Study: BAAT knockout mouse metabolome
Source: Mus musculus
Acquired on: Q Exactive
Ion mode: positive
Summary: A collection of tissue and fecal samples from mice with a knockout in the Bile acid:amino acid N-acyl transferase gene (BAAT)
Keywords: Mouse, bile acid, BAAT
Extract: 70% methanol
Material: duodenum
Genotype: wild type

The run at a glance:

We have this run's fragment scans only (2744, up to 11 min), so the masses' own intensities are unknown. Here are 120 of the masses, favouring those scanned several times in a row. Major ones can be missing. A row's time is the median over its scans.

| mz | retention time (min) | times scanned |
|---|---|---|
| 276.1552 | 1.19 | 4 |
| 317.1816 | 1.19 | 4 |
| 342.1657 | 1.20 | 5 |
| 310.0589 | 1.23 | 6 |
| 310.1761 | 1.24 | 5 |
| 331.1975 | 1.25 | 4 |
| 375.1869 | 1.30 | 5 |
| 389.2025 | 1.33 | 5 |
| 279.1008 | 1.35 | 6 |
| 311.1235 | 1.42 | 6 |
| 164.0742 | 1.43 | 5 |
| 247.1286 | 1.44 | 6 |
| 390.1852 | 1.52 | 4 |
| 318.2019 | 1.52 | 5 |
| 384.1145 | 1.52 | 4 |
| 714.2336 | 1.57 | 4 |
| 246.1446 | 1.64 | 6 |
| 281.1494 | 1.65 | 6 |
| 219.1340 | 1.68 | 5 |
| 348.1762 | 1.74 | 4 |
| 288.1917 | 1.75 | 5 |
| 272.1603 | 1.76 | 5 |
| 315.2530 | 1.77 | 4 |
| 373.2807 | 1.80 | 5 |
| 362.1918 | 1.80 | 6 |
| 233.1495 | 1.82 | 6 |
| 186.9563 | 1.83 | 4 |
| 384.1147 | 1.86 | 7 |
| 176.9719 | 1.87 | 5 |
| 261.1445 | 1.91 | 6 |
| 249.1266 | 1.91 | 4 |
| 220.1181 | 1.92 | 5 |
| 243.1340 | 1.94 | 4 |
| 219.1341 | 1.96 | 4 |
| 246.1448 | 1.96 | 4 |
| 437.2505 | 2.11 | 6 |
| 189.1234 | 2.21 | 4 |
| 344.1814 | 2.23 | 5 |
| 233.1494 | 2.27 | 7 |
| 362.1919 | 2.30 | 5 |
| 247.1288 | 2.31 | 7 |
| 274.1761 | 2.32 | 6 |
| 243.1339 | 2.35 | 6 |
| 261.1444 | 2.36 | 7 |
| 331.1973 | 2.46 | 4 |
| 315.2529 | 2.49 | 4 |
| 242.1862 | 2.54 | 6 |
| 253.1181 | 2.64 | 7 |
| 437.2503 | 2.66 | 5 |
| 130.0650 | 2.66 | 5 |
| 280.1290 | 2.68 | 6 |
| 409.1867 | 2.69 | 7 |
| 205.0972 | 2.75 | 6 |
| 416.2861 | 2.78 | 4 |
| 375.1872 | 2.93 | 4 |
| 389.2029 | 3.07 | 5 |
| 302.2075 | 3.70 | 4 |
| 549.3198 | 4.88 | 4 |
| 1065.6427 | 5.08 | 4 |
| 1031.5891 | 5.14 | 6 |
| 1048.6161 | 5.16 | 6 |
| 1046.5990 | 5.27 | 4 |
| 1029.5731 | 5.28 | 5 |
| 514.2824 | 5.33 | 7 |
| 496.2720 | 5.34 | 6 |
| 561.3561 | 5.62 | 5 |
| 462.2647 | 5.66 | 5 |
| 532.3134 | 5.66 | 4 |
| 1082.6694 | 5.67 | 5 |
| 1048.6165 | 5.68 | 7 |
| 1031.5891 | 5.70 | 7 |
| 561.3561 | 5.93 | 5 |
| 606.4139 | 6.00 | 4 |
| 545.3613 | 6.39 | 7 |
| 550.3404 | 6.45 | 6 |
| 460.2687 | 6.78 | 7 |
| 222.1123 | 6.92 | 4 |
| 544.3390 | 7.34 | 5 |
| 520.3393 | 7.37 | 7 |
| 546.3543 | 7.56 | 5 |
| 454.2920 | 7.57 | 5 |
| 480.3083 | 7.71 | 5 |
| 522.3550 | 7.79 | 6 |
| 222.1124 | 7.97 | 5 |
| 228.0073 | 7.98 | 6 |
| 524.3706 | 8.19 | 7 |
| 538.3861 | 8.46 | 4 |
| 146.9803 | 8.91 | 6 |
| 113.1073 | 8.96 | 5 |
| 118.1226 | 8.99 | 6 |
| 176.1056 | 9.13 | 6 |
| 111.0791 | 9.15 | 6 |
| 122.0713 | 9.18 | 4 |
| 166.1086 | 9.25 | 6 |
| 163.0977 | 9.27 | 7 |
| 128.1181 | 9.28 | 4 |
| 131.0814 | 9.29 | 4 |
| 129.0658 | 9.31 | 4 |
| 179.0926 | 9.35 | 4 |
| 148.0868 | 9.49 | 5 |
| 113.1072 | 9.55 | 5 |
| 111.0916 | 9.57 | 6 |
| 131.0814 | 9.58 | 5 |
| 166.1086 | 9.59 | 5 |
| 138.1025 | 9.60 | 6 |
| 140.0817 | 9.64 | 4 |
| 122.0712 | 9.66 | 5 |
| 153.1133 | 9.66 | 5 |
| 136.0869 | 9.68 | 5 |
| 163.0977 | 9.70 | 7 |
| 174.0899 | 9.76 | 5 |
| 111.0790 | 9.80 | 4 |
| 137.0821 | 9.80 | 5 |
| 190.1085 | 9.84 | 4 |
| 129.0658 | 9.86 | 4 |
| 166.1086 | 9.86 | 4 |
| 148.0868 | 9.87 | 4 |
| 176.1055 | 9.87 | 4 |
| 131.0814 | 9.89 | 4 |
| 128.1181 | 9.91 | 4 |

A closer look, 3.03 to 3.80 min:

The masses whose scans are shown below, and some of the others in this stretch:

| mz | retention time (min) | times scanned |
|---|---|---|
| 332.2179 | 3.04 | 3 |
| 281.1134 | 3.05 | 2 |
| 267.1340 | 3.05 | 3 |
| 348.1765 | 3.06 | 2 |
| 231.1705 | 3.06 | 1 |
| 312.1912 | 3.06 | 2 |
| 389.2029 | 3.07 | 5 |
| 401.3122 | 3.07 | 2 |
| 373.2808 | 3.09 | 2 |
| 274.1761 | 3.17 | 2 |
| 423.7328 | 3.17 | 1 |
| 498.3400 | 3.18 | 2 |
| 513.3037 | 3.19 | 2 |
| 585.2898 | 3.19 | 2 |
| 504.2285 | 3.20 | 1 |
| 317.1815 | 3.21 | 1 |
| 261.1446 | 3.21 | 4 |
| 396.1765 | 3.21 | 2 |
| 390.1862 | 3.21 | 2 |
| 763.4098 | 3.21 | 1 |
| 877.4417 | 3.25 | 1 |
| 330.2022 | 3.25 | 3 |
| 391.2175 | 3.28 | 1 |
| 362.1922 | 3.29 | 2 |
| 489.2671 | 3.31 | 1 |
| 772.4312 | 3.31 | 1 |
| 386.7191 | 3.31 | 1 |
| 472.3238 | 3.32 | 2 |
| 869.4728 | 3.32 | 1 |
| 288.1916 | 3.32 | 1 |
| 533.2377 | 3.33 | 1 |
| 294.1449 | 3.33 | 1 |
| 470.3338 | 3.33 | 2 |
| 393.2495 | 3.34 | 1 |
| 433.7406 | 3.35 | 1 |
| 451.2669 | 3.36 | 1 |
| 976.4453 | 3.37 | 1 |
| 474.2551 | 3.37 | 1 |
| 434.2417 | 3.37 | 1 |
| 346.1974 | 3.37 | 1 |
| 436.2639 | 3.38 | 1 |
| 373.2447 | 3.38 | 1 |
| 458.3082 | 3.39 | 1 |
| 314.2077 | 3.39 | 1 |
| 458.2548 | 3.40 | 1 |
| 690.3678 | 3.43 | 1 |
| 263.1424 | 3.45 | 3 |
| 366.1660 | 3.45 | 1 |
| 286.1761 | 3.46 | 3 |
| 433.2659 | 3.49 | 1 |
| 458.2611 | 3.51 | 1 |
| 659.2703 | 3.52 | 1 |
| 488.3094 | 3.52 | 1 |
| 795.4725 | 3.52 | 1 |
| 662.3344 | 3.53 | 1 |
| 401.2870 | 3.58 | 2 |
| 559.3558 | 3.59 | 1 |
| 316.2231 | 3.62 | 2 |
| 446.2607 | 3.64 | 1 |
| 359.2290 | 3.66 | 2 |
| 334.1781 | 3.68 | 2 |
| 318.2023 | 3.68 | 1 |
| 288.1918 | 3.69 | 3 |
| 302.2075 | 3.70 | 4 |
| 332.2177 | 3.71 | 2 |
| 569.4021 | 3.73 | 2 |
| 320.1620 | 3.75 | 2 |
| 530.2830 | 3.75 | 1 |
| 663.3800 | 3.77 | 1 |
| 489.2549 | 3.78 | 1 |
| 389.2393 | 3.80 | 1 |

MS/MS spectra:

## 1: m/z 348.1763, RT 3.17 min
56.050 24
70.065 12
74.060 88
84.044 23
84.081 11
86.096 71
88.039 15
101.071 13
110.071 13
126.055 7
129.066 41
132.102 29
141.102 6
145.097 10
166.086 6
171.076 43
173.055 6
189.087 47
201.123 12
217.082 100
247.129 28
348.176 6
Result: Tentatively Thr-Asp-Ile, CCC(C)C(NC(=O)C(CC(=O)O)NC(=O)C(N)C(C)O)C(=O)O or a related isomer (C14H25N3O7, [M+H]+). Class: Polypeptides.
Ranked candidates for C14H25N3O7 [M+H]+:
29% Thr-Asp-Ile, CCC(C)C(NC(=O)C(CC(=O)O)NC(=O)C(N)C(C)O)C(=O)O
10% Thr-Asp-Leu, CC(C)CC(NC(=O)C(CC(=O)O)NC(=O)C(N)C(C)O)C(=O)O
61% other
Assigned peaks:
348.176 C14H26N3O7+ precursor
247.129 C10H19N2O5+
217.082 C8H13N2O5+
201.123 C9H17N2O3+
189.087 C7H13N2O4+
173.055 C6H9N2O4+
171.076 C7H11N2O3+
166.086 C9H12NO2+
145.097 C6H13N2O2+
141.102 C7H13N2O+
132.102 C6H14NO2+
129.066 C5H9N2O2+
126.055 C6H8NO2+
110.071 C5H8N3+
101.071 C4H9N2O+
88.039 C3H6NO2+
86.096 C5H12N+
84.081 C5H10N+
84.044 C4H6NO+
74.060 C3H8NO+
70.065 C4H8N+
56.050 C3H6N+

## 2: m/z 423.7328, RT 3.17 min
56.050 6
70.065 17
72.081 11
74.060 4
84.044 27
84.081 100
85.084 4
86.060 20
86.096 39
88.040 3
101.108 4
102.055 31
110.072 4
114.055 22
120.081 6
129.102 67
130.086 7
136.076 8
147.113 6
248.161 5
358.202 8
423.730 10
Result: Fragments with one fitting formula: 147.113 C6H15N2O2+, 136.076 C8H10NO+, 130.086 C6H12NO2+, 129.102 C6H13N2O+, 120.081 C8H10N+, 114.055 C5H8NO2+, 102.055 C4H8NO2+, 86.096 C5H12N+, 86.060 C4H8NO+, 84.081 C5H10N+, 84.044 C4H6NO+, 72.081 C4H10N+, 70.065 C4H8N+, 56.050 C3H6N+. Possible markers: 86.096 (leucine or isoleucine immonium), 84.081 (lysine or pipecolate immonium), 84.044 (glutamate or glutamine fragment).

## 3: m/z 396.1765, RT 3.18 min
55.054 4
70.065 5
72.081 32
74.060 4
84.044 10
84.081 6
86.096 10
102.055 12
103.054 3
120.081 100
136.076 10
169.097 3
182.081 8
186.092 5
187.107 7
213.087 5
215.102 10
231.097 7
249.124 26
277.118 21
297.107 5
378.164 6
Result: Tentatively Phe-Glu-Thr, CC(O)C(NC(=O)C(CCC(=O)O)NC(=O)C(N)Cc1ccccc1)C(=O)O or a related isomer (C18H25N3O7, [M+H]+).
Ranked candidates for C18H25N3O7 [M+H]+:
40% Phe-Glu-Thr, CC(O)C(NC(=O)C(CCC(=O)O)NC(=O)C(N)Cc1ccccc1)C(=O)O
20% Glu-Phe-Thr, CC(O)C(NC(=O)C(Cc1ccccc1)NC(=O)C(N)CCC(=O)O)C(=O)O
40% other
Assigned peaks:
297.107 C13H17N2O6+ (C5H9NO lost)
277.118 C14H17N2O4+
249.124 C13H17N2O3+
231.097 C9H15N2O5+
215.102 C9H15N2O4+
213.087 C9H13N2O4+
187.107 C8H15N2O3+
186.092 C12H12NO+
182.081 C9H12NO3+
136.076 C8H10NO+
120.081 C8H10N+
102.055 C4H8NO2+
86.096 C5H12N+
84.081 C5H10N+
84.044 C4H6NO+
72.081 C4H10N+
70.065 C4H8N+

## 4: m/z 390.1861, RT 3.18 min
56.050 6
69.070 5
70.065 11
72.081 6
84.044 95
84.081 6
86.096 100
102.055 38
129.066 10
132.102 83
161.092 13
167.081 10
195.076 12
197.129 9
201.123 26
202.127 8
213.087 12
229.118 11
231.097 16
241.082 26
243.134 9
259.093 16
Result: Tentatively Glu-Glu-Leu, CC(C)CC(NC(=O)C(CCC(=O)O)NC(=O)C(N)CCC(=O)O)C(=O)O or a related isomer (C16H27N3O8, [M+H]+). Class: Polypeptides.
Ranked candidates for C16H27N3O8 [M+H]+:
34% Glu-Glu-Leu, CC(C)CC(NC(=O)C(CCC(=O)O)NC(=O)C(N)CCC(=O)O)C(=O)O
10% Glu-Glu-Ile, CCC(C)C(NC(=O)C(CCC(=O)O)NC(=O)C(N)CCC(=O)O)C(=O)O
56% other
Assigned peaks:
259.093 C10H15N2O6+
243.134 C11H19N2O4+
241.082 C10H13N2O5+
231.097 C9H15N2O5+
229.118 C10H17N2O4+
213.087 C9H13N2O4+
201.123 C9H17N2O3+
197.129 C10H17N2O2+
195.076 C9H11N2O3+
167.081 C8H11N2O2+
161.092 C6H13N2O3+
132.102 C6H14NO2+
129.066 C5H9N2O2+
102.055 C4H8NO2+
86.096 C5H12N+
84.081 C5H10N+
84.044 C4H6NO+
72.081 C4H10N+
70.065 C4H8N+
69.070 C5H9+
56.050 C3H6N+

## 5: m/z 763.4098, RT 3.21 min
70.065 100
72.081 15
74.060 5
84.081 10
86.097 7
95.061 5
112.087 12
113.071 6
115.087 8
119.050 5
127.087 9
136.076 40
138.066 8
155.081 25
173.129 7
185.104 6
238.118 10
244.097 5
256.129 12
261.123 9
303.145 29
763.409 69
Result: Fragments with one fitting formula: 155.081 C7H11N2O2+, 138.066 C6H8N3O+, 136.076 C8H10NO+, 127.087 C6H11N2O+, 115.087 C5H11N2O+, 113.071 C5H9N2O+, 112.087 C5H10N3+, 86.097 C5H12N+, 84.081 C5H10N+, 72.081 C4H10N+, 70.065 C4H8N+. Possible markers: 136.076 (tyrosine immonium), 70.065 (proline immonium).

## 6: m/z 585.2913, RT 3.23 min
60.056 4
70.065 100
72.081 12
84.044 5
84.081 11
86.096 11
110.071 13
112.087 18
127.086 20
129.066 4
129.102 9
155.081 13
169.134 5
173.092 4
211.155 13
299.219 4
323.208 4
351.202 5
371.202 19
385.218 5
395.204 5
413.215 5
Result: Fragments with one fitting formula: 169.134 C9H17N2O+, 155.081 C7H11N2O2+, 129.102 C6H13N2O+, 127.086 C6H11N2O+, 112.087 C5H10N3+, 110.071 C5H8N3+, 86.096 C5H12N+, 84.081 C5H10N+, 84.044 C4H6NO+, 72.081 C4H10N+, 70.065 C4H8N+. Possible markers: 70.065 (proline immonium).

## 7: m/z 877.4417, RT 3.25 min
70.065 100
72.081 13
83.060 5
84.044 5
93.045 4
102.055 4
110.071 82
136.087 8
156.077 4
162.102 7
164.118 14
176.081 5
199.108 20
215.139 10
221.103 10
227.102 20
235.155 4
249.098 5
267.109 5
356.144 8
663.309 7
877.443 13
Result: Fragments with one fitting formula: 164.118 C9H14N3+, 162.102 C9H12N3+, 136.087 C7H10N3+, 110.071 C5H8N3+, 72.081 C4H10N+, 70.065 C4H8N+. Possible markers: 110.071 (histidine immonium), 70.065 (proline immonium).

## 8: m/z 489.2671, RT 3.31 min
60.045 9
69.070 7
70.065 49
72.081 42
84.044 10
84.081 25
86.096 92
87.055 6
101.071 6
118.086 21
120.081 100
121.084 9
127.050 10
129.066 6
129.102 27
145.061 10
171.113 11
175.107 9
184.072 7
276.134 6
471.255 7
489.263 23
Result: Tentative composition C20H37N6O8+. This spectrum alone may not be enough to confirm it.
Ranked candidates for C20H36N6O8 [M+H]+:
11% CC(C)C(NC(=O)C(CC(=O)O)NC(=O)C(CCCCN)NC(=O)C(N)CCC(N)=O)C(=O)O (in silico)
89% other
Assigned peaks:
489.263 C20H37N6O8+ precursor
471.255 C20H35N6O7+ (H2O lost)
184.072 C7H10N3O3+
171.113 C8H15N2O2+
145.061 C5H9N2O3+
129.102 C6H13N2O+
129.066 C5H9N2O2+
127.050 C5H7N2O2+
120.081 C8H10N+
118.086 C5H12NO2+
101.071 C4H9N2O+
87.055 C3H7N2O+
86.096 C5H12N+
84.081 C5H10N+
84.044 C4H6NO+
72.081 C4H10N+
70.065 C4H8N+
69.070 C5H9+
60.045 C2H6NO+

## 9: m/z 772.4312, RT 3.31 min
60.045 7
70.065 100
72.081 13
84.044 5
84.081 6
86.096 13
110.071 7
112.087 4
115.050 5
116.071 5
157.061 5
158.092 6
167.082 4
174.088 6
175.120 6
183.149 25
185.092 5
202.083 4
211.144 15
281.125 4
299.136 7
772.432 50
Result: Fragments with one fitting formula: 158.092 C6H12N3O2+, 110.071 C5H8N3+, 86.096 C5H12N+, 84.081 C5H10N+, 72.081 C4H10N+, 70.065 C4H8N+, 60.045 C2H6NO+. Possible markers: 70.065 (proline immonium).

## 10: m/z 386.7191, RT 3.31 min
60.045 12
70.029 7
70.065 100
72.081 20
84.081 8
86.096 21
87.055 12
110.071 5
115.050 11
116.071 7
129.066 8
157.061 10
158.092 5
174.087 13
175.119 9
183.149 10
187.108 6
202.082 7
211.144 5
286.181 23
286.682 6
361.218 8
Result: Fragments with one fitting formula: 174.087 C6H12N3O3+, 158.092 C6H12N3O2+, 157.061 C6H9N2O3+, 129.066 C5H9N2O2+, 116.071 C5H10NO2+, 115.050 C4H7N2O2+, 87.055 C3H7N2O+, 86.096 C5H12N+, 84.081 C5H10N+, 72.081 C4H10N+, 70.065 C4H8N+, 70.029 C3H4NO+, 60.045 C2H6NO+. Possible markers: 86.096 (leucine or isoleucine immonium), 70.065 (proline immonium).

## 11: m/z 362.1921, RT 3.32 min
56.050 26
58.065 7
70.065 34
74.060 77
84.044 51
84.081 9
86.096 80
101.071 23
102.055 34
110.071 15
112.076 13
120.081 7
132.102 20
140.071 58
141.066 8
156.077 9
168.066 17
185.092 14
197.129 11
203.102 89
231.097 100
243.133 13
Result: Likely formula C15H27N3O7 ([M+H]+, ion C15H28N3O7+). Class: Polypeptides.
Ranked candidates for C15H27N3O7 [M+H]+:
25% Thr-Glu-Leu, CC(C)CC(NC(=O)C(CCC(=O)O)NC(=O)C(N)C(C)O)C(=O)O
9% Thr-Glu-Ile, CCC(C)C(NC(=O)C(CCC(=O)O)NC(=O)C(N)C(C)O)C(=O)O
66% other
Assigned peaks:
243.133 C11H19N2O4+
231.097 C9H15N2O5+
203.102 C8H15N2O4+
197.129 C10H17N2O2+
185.092 C8H13N2O3+
168.066 C8H10NO3+
156.077 C6H10N3O2+
141.066 C6H9N2O2+
140.071 C7H10NO2+
132.102 C6H14NO2+
120.081 C8H10N+
112.076 C6H10NO+
110.071 C5H8N3+
102.055 C4H8NO2+
101.071 C4H9N2O+
86.096 C5H12N+
84.081 C5H10N+
84.044 C4H6NO+
74.060 C3H8NO+
70.065 C4H8N+
58.065 C3H8N+
56.050 C3H6N+

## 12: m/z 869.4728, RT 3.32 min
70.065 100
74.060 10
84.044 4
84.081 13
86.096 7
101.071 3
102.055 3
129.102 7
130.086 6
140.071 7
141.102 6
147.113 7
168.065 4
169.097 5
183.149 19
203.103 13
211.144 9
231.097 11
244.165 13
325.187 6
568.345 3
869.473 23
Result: Tentatively CC(C)CC(NC(=O)C1CCCN1C(=O)C(C)NC(=O)C(CCC(=O)O)NC(=O)C(N)C(C)O)C(=O)NC(CC(N)=O)C(=O)N1CCCC1C(=O)NC(CCCCN)C(=O)O or a related isomer (C38H64N10O13, [M+H]+).
Ranked candidates for C38H64N10O13 [M+H]+:
35% CC(C)CC(NC(=O)C1CCCN1C(=O)C(C)NC(=O)C(CCC(=O)O)NC(=O)C(N)C(C)O)C(=O)NC(CC(N)=O)C(=O)N1CCCC1C(=O)NC(CCCCN)C(=O)O
3% CCC(C)C(NC(=O)C1CCCN1C(=O)C(C)NC(=O)C(CCC(=O)O)NC(=O)C(N)C(C)O)C(=O)NC(CC(N)=O)C(=O)N1CCCC1C(=O)NC(CCCCN)C(=O)O (in silico)
62% other
Assigned peaks:
869.473 C38H65N10O13+ precursor
244.165 C11H22N3O3+
231.097 C9H15N2O5+
211.144 C11H19N2O2+
203.103 C8H15N2O4+
183.149 C10H19N2O+
169.097 C8H13N2O2+
147.113 C6H15N2O2+
141.102 C7H13N2O+
140.071 C7H10NO2+
130.086 C6H12NO2+
129.102 C6H13N2O+
86.096 C5H12N+
84.081 C5H10N+
84.044 C4H6NO+
74.060 C3H8NO+
70.065 C4H8N+

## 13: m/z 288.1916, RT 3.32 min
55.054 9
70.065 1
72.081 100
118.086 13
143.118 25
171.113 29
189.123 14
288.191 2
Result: [M+H]+ of C13H25N3O4; probably Ala-Val-Val, CC(N)C(=O)NC(C(=O)NC(C(=O)O)C(C)C)C(C)C or a near isomer.
Assigned peaks:
288.191 C13H26N3O4+ precursor
189.123 C8H17N2O3+ (C5H9NO lost)
171.113 C8H15N2O2+
143.118 C7H15N2O+
118.086 C5H12NO2+
72.081 C4H10N+
55.054 C4H7+

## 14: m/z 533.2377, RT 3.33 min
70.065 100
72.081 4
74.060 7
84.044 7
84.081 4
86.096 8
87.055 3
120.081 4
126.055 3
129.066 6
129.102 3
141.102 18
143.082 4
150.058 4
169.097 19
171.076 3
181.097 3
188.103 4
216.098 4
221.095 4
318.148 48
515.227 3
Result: Likely formula C21H36N6O8S ([M+H]+, ion C21H37N6O8S+).
Ranked candidates for C21H36N6O8S [M+H]+:
11% CSCCC(NC(=O)C(C)NC(=O)C1CCCN1C(=O)C(NC(=O)C(N)CC(N)=O)C(C)O)C(=O)O (in silico)
89% other
Assigned peaks:
318.148 C13H24N3O4S+
169.097 C8H13N2O2+
150.058 C5H12NO2S+
141.102 C7H13N2O+
129.066 C5H9N2O2+
86.096 C5H12N+
84.081 C5H10N+
84.044 C4H6NO+
74.060 C3H8NO+
70.065 C4H8N+

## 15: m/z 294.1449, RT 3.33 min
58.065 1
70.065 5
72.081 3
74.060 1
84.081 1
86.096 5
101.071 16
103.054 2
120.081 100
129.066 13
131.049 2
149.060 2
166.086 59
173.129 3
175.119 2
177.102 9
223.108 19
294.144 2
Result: [M+H]+ of C14H19N3O4; probably Ala-Gly-Phe, CC(N)C(=O)NCC(=O)NC(Cc1ccccc1)C(=O)O or a near isomer.
Assigned peaks:
294.144 C14H20N3O4+ precursor
223.108 C11H15N2O3+ (C3H5NO lost)
177.102 C10H13N2O+
166.086 C9H12NO2+
129.066 C5H9N2O2+
120.081 C8H10N+
101.071 C4H9N2O+
86.096 C5H12N+
70.065 C4H8N+

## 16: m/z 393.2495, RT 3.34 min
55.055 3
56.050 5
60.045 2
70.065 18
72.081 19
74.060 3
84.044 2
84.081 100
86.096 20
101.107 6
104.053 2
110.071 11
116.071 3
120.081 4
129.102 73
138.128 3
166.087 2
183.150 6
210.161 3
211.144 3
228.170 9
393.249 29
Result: [M+H]+ of C20H32N4O4; probably Val-Lys-Phe, CC(C)C(N)C(=O)NC(CCCCN)C(=O)NC(Cc1ccccc1)C(=O)O or a near isomer.
Assigned peaks:
393.249 C20H33N4O4+ precursor
228.170 C11H22N3O2+
183.150 C10H19N2O+
129.102 C6H13N2O+
120.081 C8H10N+
110.071 C5H8N3+
101.107 C5H13N2+
86.096 C5H12N+
84.081 C5H10N+
72.081 C4H10N+
70.065 C4H8N+
56.050 C3H6N+

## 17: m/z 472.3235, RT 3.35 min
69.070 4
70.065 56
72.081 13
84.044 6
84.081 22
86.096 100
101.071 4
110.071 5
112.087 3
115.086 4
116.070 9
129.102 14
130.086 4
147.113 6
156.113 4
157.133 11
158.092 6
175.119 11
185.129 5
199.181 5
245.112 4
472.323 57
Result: Likely formula C21H41N7O5 ([M+H]+, ion C21H42N7O5+). Class: Polypeptides.
Assigned peaks:
472.323 C21H42N7O5+ precursor
199.181 C11H23N2O+
185.129 C9H17N2O2+
175.119 C6H15N4O2+
158.092 C6H12N3O2+
157.133 C8H17N2O+
147.113 C6H15N2O2+
129.102 C6H13N2O+
116.070 C5H10NO2+
110.071 C5H8N3+
101.071 C4H9N2O+
86.096 C5H12N+
84.081 C5H10N+
84.044 C4H6NO+
72.081 C4H10N+
70.065 C4H8N+

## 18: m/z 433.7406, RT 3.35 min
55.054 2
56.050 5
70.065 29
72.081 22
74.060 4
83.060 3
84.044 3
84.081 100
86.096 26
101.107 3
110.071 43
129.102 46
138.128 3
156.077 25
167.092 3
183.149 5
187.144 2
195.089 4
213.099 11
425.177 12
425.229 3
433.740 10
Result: Fragments with one fitting formula: 156.077 C6H10N3O2+, 129.102 C6H13N2O+, 110.071 C5H8N3+, 86.096 C5H12N+, 84.081 C5H10N+, 72.081 C4H10N+, 70.065 C4H8N+, 56.050 C3H6N+. Possible markers: 110.071 (histidine immonium), 86.096 (leucine or isoleucine immonium), 84.081 (lysine or pipecolate immonium).

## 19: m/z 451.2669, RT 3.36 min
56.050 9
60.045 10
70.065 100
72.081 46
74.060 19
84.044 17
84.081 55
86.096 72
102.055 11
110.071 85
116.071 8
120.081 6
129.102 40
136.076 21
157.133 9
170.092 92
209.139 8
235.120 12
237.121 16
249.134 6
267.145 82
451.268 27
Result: Fragments with one fitting formula: 170.092 C7H12N3O2+, 136.076 C8H10NO+, 129.102 C6H13N2O+, 120.081 C8H10N+, 116.071 C5H10NO2+, 110.071 C5H8N3+, 102.055 C4H8NO2+, 86.096 C5H12N+, 84.081 C5H10N+, 84.044 C4H6NO+, 74.060 C3H8NO+, 72.081 C4H10N+, 70.065 C4H8N+, 60.045 C2H6NO+, 56.050 C3H6N+. Possible markers: 136.076 (tyrosine immonium), 110.071 (histidine immonium), 86.096 (leucine or isoleucine immonium).

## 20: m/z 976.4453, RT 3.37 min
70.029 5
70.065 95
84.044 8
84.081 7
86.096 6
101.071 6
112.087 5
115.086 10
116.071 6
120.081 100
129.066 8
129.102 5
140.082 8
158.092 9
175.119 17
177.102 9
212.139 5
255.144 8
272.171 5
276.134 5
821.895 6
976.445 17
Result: Tentatively CC(N)C(=O)NCC(=O)NC(Cc1ccccc1)C(=O)NC(C)C(=O)NCC(=O)NC(CC(=O)O)C(=O)NC(CC(=O)O)C(=O)NC(C)C(=O)N1CCCC1C(=O)NC(CCCN=C(N)N)C(=O)O or a related isomer (C41H61N13O15, [M+H]+).
Ranked candidates for C41H61N13O15 [M+H]+:
29% CC(N)C(=O)NCC(=O)NC(Cc1ccccc1)C(=O)NC(C)C(=O)NCC(=O)NC(CC(=O)O)C(=O)NC(CC(=O)O)C(=O)NC(C)C(=O)N1CCCC1C(=O)NC(CCCN=C(N)N)C(=O)O
71% other
Assigned peaks:
976.445 C41H62N13O15+ precursor
276.134 C14H18N3O3+
272.171 C11H22N5O3+
255.144 C10H23O7+
212.139 C10H18N3O2+
177.102 C10H13N2O+
175.119 C6H15N4O2+
158.092 C6H12N3O2+
140.082 C6H10N3O+
129.102 C6H13N2O+
129.066 C5H9N2O2+
120.081 C8H10N+
116.071 C5H10NO2+
115.086 C5H11N2O+
112.087 C5H10N3+
101.071 C4H9N2O+
86.096 C5H12N+
84.081 C5H10N+
84.044 C4H6NO+
70.065 C4H8N+
70.029 C3H4NO+

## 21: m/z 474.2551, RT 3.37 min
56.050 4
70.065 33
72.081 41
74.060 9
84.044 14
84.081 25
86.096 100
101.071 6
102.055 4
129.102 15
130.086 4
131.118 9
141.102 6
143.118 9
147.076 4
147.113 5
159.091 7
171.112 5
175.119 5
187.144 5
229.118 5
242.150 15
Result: Likely formula C20H35N5O8 ([M+H]+, ion C20H36N5O8+).
Assigned peaks:
242.150 C11H20N3O3+
229.118 C10H17N2O4+
187.144 C9H19N2O2+
175.119 C6H15N4O2+
171.112 C8H15N2O2+
159.091 C10H11N2+
147.113 C6H15N2O2+
143.118 C7H15N2O+
141.102 C7H13N2O+
131.118 C6H15N2O+
130.086 C6H12NO2+
129.102 C6H13N2O+
102.055 C4H8NO2+
101.071 C4H9N2O+
86.096 C5H12N+
84.081 C5H10N+
84.044 C4H6NO+
74.060 C3H8NO+
72.081 C4H10N+
70.065 C4H8N+

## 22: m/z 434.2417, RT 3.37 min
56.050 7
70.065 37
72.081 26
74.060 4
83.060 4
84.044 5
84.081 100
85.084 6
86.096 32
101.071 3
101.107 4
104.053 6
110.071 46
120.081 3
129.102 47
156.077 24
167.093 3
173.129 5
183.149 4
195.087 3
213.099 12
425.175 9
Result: Fragments with one fitting formula: 156.077 C6H10N3O2+, 129.102 C6H13N2O+, 110.071 C5H8N3+, 86.096 C5H12N+, 84.081 C5H10N+, 72.081 C4H10N+, 70.065 C4H8N+, 56.050 C3H6N+. Possible markers: 110.071 (histidine immonium), 86.096 (leucine or isoleucine immonium), 84.081 (lysine or pipecolate immonium).

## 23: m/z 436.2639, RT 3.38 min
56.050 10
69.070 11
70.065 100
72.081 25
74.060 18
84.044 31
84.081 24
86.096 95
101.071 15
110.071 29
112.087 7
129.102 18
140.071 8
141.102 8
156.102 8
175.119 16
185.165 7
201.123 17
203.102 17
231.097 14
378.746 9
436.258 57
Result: Fragments with one fitting formula: 156.102 C8H14NO2+, 141.102 C7H13N2O+, 140.071 C7H10NO2+, 129.102 C6H13N2O+, 112.087 C5H10N3+, 110.071 C5H8N3+, 101.071 C4H9N2O+, 86.096 C5H12N+, 84.081 C5H10N+, 84.044 C4H6NO+, 74.060 C3H8NO+, 72.081 C4H10N+, 70.065 C4H8N+, 69.070 C5H9+, 56.050 C3H6N+. Possible markers: 110.071 (histidine immonium), 86.096 (leucine or isoleucine immonium), 84.081 (lysine or pipecolate immonium).

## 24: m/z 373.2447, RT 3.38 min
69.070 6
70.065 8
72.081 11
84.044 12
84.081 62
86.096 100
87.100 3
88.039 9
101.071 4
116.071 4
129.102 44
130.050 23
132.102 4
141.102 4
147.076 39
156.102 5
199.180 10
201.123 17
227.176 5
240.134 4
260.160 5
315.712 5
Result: Tentatively Ile-Ile-Gln, CCC(C)C(N)C(=O)NC(C(=O)NC(CCC(N)=O)C(=O)O)C(C)CC or a related isomer (C17H32N4O5, [M+H]+).
Ranked candidates for C17H32N4O5 [M+H]+:
12% Ile-Ile-Gln, CCC(C)C(N)C(=O)NC(C(=O)NC(CCC(N)=O)C(=O)O)C(C)CC
4% Ile-Leu-Gln, CCC(C)C(N)C(=O)NC(CC(C)C)C(=O)NC(CCC(N)=O)C(=O)O
3% Leu-Leu-Gln, CC(C)CC(N)C(=O)NC(CC(C)C)C(=O)NC(CCC(N)=O)C(=O)O
81% other
Assigned peaks:
260.160 C11H22N3O4+
227.176 C12H23N2O2+
201.123 C9H17N2O3+
199.180 C11H23N2O+
156.102 C8H14NO2+
147.076 C5H11N2O3+
132.102 C6H14NO2+
130.050 C5H8NO3+
129.102 C6H13N2O+
116.071 C5H10NO2+
88.039 C3H6NO2+
86.096 C5H12N+
84.081 C5H10N+
84.044 C4H6NO+
72.081 C4H10N+
70.065 C4H8N+
69.070 C5H9+

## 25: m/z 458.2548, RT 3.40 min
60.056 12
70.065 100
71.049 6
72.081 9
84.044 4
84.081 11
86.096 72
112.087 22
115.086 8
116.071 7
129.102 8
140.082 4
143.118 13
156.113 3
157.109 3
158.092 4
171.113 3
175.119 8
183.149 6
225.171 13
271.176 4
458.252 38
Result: Formula candidates: C27H32N5O2+, score 0.35. Fragments with one fitting formula: 143.118 C7H15N2O+, 129.102 C6H13N2O+, 116.071 C5H10NO2+, 115.086 C5H11N2O+, 112.087 C5H10N3+, 86.096 C5H12N+, 84.081 C5H10N+, 72.081 C4H10N+, 71.049 C4H7O+, 70.065 C4H8N+. Possible markers: 86.096 (leucine or isoleucine immonium), 70.065 (proline immonium).

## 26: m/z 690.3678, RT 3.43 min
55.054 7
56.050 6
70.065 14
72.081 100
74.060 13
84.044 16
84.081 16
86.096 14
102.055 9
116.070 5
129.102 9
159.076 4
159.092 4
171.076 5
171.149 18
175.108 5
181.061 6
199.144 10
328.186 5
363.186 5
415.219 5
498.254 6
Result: Fragments with one fitting formula: 171.149 C9H19N2O+, 129.102 C6H13N2O+, 116.070 C5H10NO2+, 102.055 C4H8NO2+, 86.096 C5H12N+, 84.081 C5H10N+, 84.044 C4H6NO+, 74.060 C3H8NO+, 72.081 C4H10N+, 70.065 C4H8N+, 56.050 C3H6N+, 55.054 C4H7+. Possible markers: 84.081 (lysine or pipecolate immonium), 84.044 (glutamate or glutamine fragment).

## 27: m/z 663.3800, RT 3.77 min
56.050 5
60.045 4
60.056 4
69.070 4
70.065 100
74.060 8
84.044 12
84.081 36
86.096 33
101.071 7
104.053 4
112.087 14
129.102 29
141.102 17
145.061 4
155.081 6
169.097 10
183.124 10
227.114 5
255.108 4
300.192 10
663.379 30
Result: Formula candidates: C30H55N4O12+, score 0.15. Fragments with one fitting formula: 169.097 C8H13N2O2+, 155.081 C7H11N2O2+, 141.102 C7H13N2O+, 129.102 C6H13N2O+, 112.087 C5H10N3+, 101.071 C4H9N2O+, 86.096 C5H12N+, 84.081 C5H10N+, 84.044 C4H6NO+, 74.060 C3H8NO+, 70.065 C4H8N+, 56.050 C3H6N+. Possible markers: 86.096 (leucine or isoleucine immonium), 84.081 (lysine or pipecolate immonium), 70.065 (proline immonium).

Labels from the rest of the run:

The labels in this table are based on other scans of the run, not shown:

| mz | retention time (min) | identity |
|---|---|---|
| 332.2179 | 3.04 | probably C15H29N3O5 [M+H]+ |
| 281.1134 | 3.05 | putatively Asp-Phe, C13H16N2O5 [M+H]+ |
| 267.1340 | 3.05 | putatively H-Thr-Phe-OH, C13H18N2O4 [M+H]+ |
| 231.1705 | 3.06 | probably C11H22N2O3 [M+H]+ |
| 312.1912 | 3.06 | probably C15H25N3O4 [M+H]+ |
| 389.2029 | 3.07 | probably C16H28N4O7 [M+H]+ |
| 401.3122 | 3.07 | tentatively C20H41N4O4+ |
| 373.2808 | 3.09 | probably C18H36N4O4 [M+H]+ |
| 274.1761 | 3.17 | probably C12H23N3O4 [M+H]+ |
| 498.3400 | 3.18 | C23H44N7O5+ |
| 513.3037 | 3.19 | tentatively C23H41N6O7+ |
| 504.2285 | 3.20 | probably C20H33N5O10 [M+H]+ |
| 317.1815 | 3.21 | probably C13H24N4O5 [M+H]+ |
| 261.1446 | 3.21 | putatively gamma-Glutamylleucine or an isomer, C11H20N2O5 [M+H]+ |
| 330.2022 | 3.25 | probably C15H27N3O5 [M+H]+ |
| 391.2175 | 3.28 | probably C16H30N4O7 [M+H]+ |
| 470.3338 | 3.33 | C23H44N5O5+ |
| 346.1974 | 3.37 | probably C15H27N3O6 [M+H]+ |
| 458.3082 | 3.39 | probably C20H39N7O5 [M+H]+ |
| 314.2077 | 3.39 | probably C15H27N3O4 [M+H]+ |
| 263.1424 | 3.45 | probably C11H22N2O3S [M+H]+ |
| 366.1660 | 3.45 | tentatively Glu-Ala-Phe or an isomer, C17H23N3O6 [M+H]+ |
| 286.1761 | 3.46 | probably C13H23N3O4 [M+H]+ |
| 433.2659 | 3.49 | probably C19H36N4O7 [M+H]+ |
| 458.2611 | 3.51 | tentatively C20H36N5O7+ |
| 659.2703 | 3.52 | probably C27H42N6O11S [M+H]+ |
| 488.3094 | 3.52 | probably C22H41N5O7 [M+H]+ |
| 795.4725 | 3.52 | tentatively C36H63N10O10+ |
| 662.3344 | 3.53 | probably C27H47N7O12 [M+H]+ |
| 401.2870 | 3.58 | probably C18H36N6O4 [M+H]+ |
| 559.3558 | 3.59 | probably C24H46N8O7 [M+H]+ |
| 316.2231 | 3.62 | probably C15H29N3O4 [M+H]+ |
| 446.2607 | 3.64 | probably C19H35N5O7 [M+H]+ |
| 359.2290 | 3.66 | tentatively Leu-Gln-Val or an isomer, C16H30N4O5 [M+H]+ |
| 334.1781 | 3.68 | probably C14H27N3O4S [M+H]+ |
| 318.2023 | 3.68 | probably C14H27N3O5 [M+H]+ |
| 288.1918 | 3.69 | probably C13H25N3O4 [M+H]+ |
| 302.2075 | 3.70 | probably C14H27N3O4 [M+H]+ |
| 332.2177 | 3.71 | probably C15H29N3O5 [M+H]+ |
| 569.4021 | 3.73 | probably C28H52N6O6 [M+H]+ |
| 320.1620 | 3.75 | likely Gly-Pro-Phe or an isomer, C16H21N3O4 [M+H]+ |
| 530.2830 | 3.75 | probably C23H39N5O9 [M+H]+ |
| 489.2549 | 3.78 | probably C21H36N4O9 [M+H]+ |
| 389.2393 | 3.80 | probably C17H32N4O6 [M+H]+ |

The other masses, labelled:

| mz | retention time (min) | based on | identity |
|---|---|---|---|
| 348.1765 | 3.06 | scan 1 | tentatively Thr-Asp-Ile or an isomer, C14H25N3O7 [M+H]+ |
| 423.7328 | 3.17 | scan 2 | unassigned |
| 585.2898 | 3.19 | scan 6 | unassigned |
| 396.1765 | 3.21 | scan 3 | tentatively Phe-Glu-Thr or an isomer, C18H25N3O7 [M+H]+ |
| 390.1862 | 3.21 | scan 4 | tentatively Glu-Glu-Leu or an isomer, C16H27N3O8 [M+H]+ |
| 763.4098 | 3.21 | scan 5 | unassigned |
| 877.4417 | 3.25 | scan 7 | unassigned |
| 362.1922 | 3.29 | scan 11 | probably C15H27N3O7 [M+H]+ |
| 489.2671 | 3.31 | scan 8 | tentatively C20H37N6O8+ |
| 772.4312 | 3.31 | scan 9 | unassigned |
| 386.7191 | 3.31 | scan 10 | unassigned |
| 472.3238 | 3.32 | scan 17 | probably C21H41N7O5 [M+H]+ |
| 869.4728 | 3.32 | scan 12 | tentatively CC(C)CC(NC(=O)C1CCCN1C(=O)C(C)NC(=O)C(CCC(=O)O)NC(=O)C(N)C(C)O)C(=O)NC(CC(N)=O)C(=O)N1CCCC1C(=O)NC(CCCCN)C(=O)O or an isomer, C38H64N10O13 [M+H]+ |
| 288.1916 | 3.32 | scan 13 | likely Ala-Val-Val or an isomer, C13H25N3O4 [M+H]+ |
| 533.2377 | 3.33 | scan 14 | probably C21H36N6O8S [M+H]+ |
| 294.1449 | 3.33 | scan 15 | likely Ala-Gly-Phe or an isomer, C14H19N3O4 [M+H]+ |
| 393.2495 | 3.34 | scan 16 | likely Val-Lys-Phe or an isomer, C20H32N4O4 [M+H]+ |
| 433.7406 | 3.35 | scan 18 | unassigned |
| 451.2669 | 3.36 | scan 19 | unassigned |
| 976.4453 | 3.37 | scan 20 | tentatively CC(N)C(=O)NCC(=O)NC(Cc1ccccc1)C(=O)NC(C)C(=O)NCC(=O)NC(CC(=O)O)C(=O)NC(CC(=O)O)C(=O)NC(C)C(=O)N1CCCC1C(=O)NC(CCCN=C(N)N)C(=O)O or an isomer, C41H61N13O15 [M+H]+ |
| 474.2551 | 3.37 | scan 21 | probably C20H35N5O8 [M+H]+ |
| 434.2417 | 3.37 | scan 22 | unassigned |
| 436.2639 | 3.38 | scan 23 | unassigned |
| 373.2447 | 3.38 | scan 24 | tentatively Ile-Ile-Gln or an isomer, C17H32N4O5 [M+H]+ |
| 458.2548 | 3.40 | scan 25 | unassigned |
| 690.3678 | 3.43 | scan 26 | unassigned |
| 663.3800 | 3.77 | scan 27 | unassigned |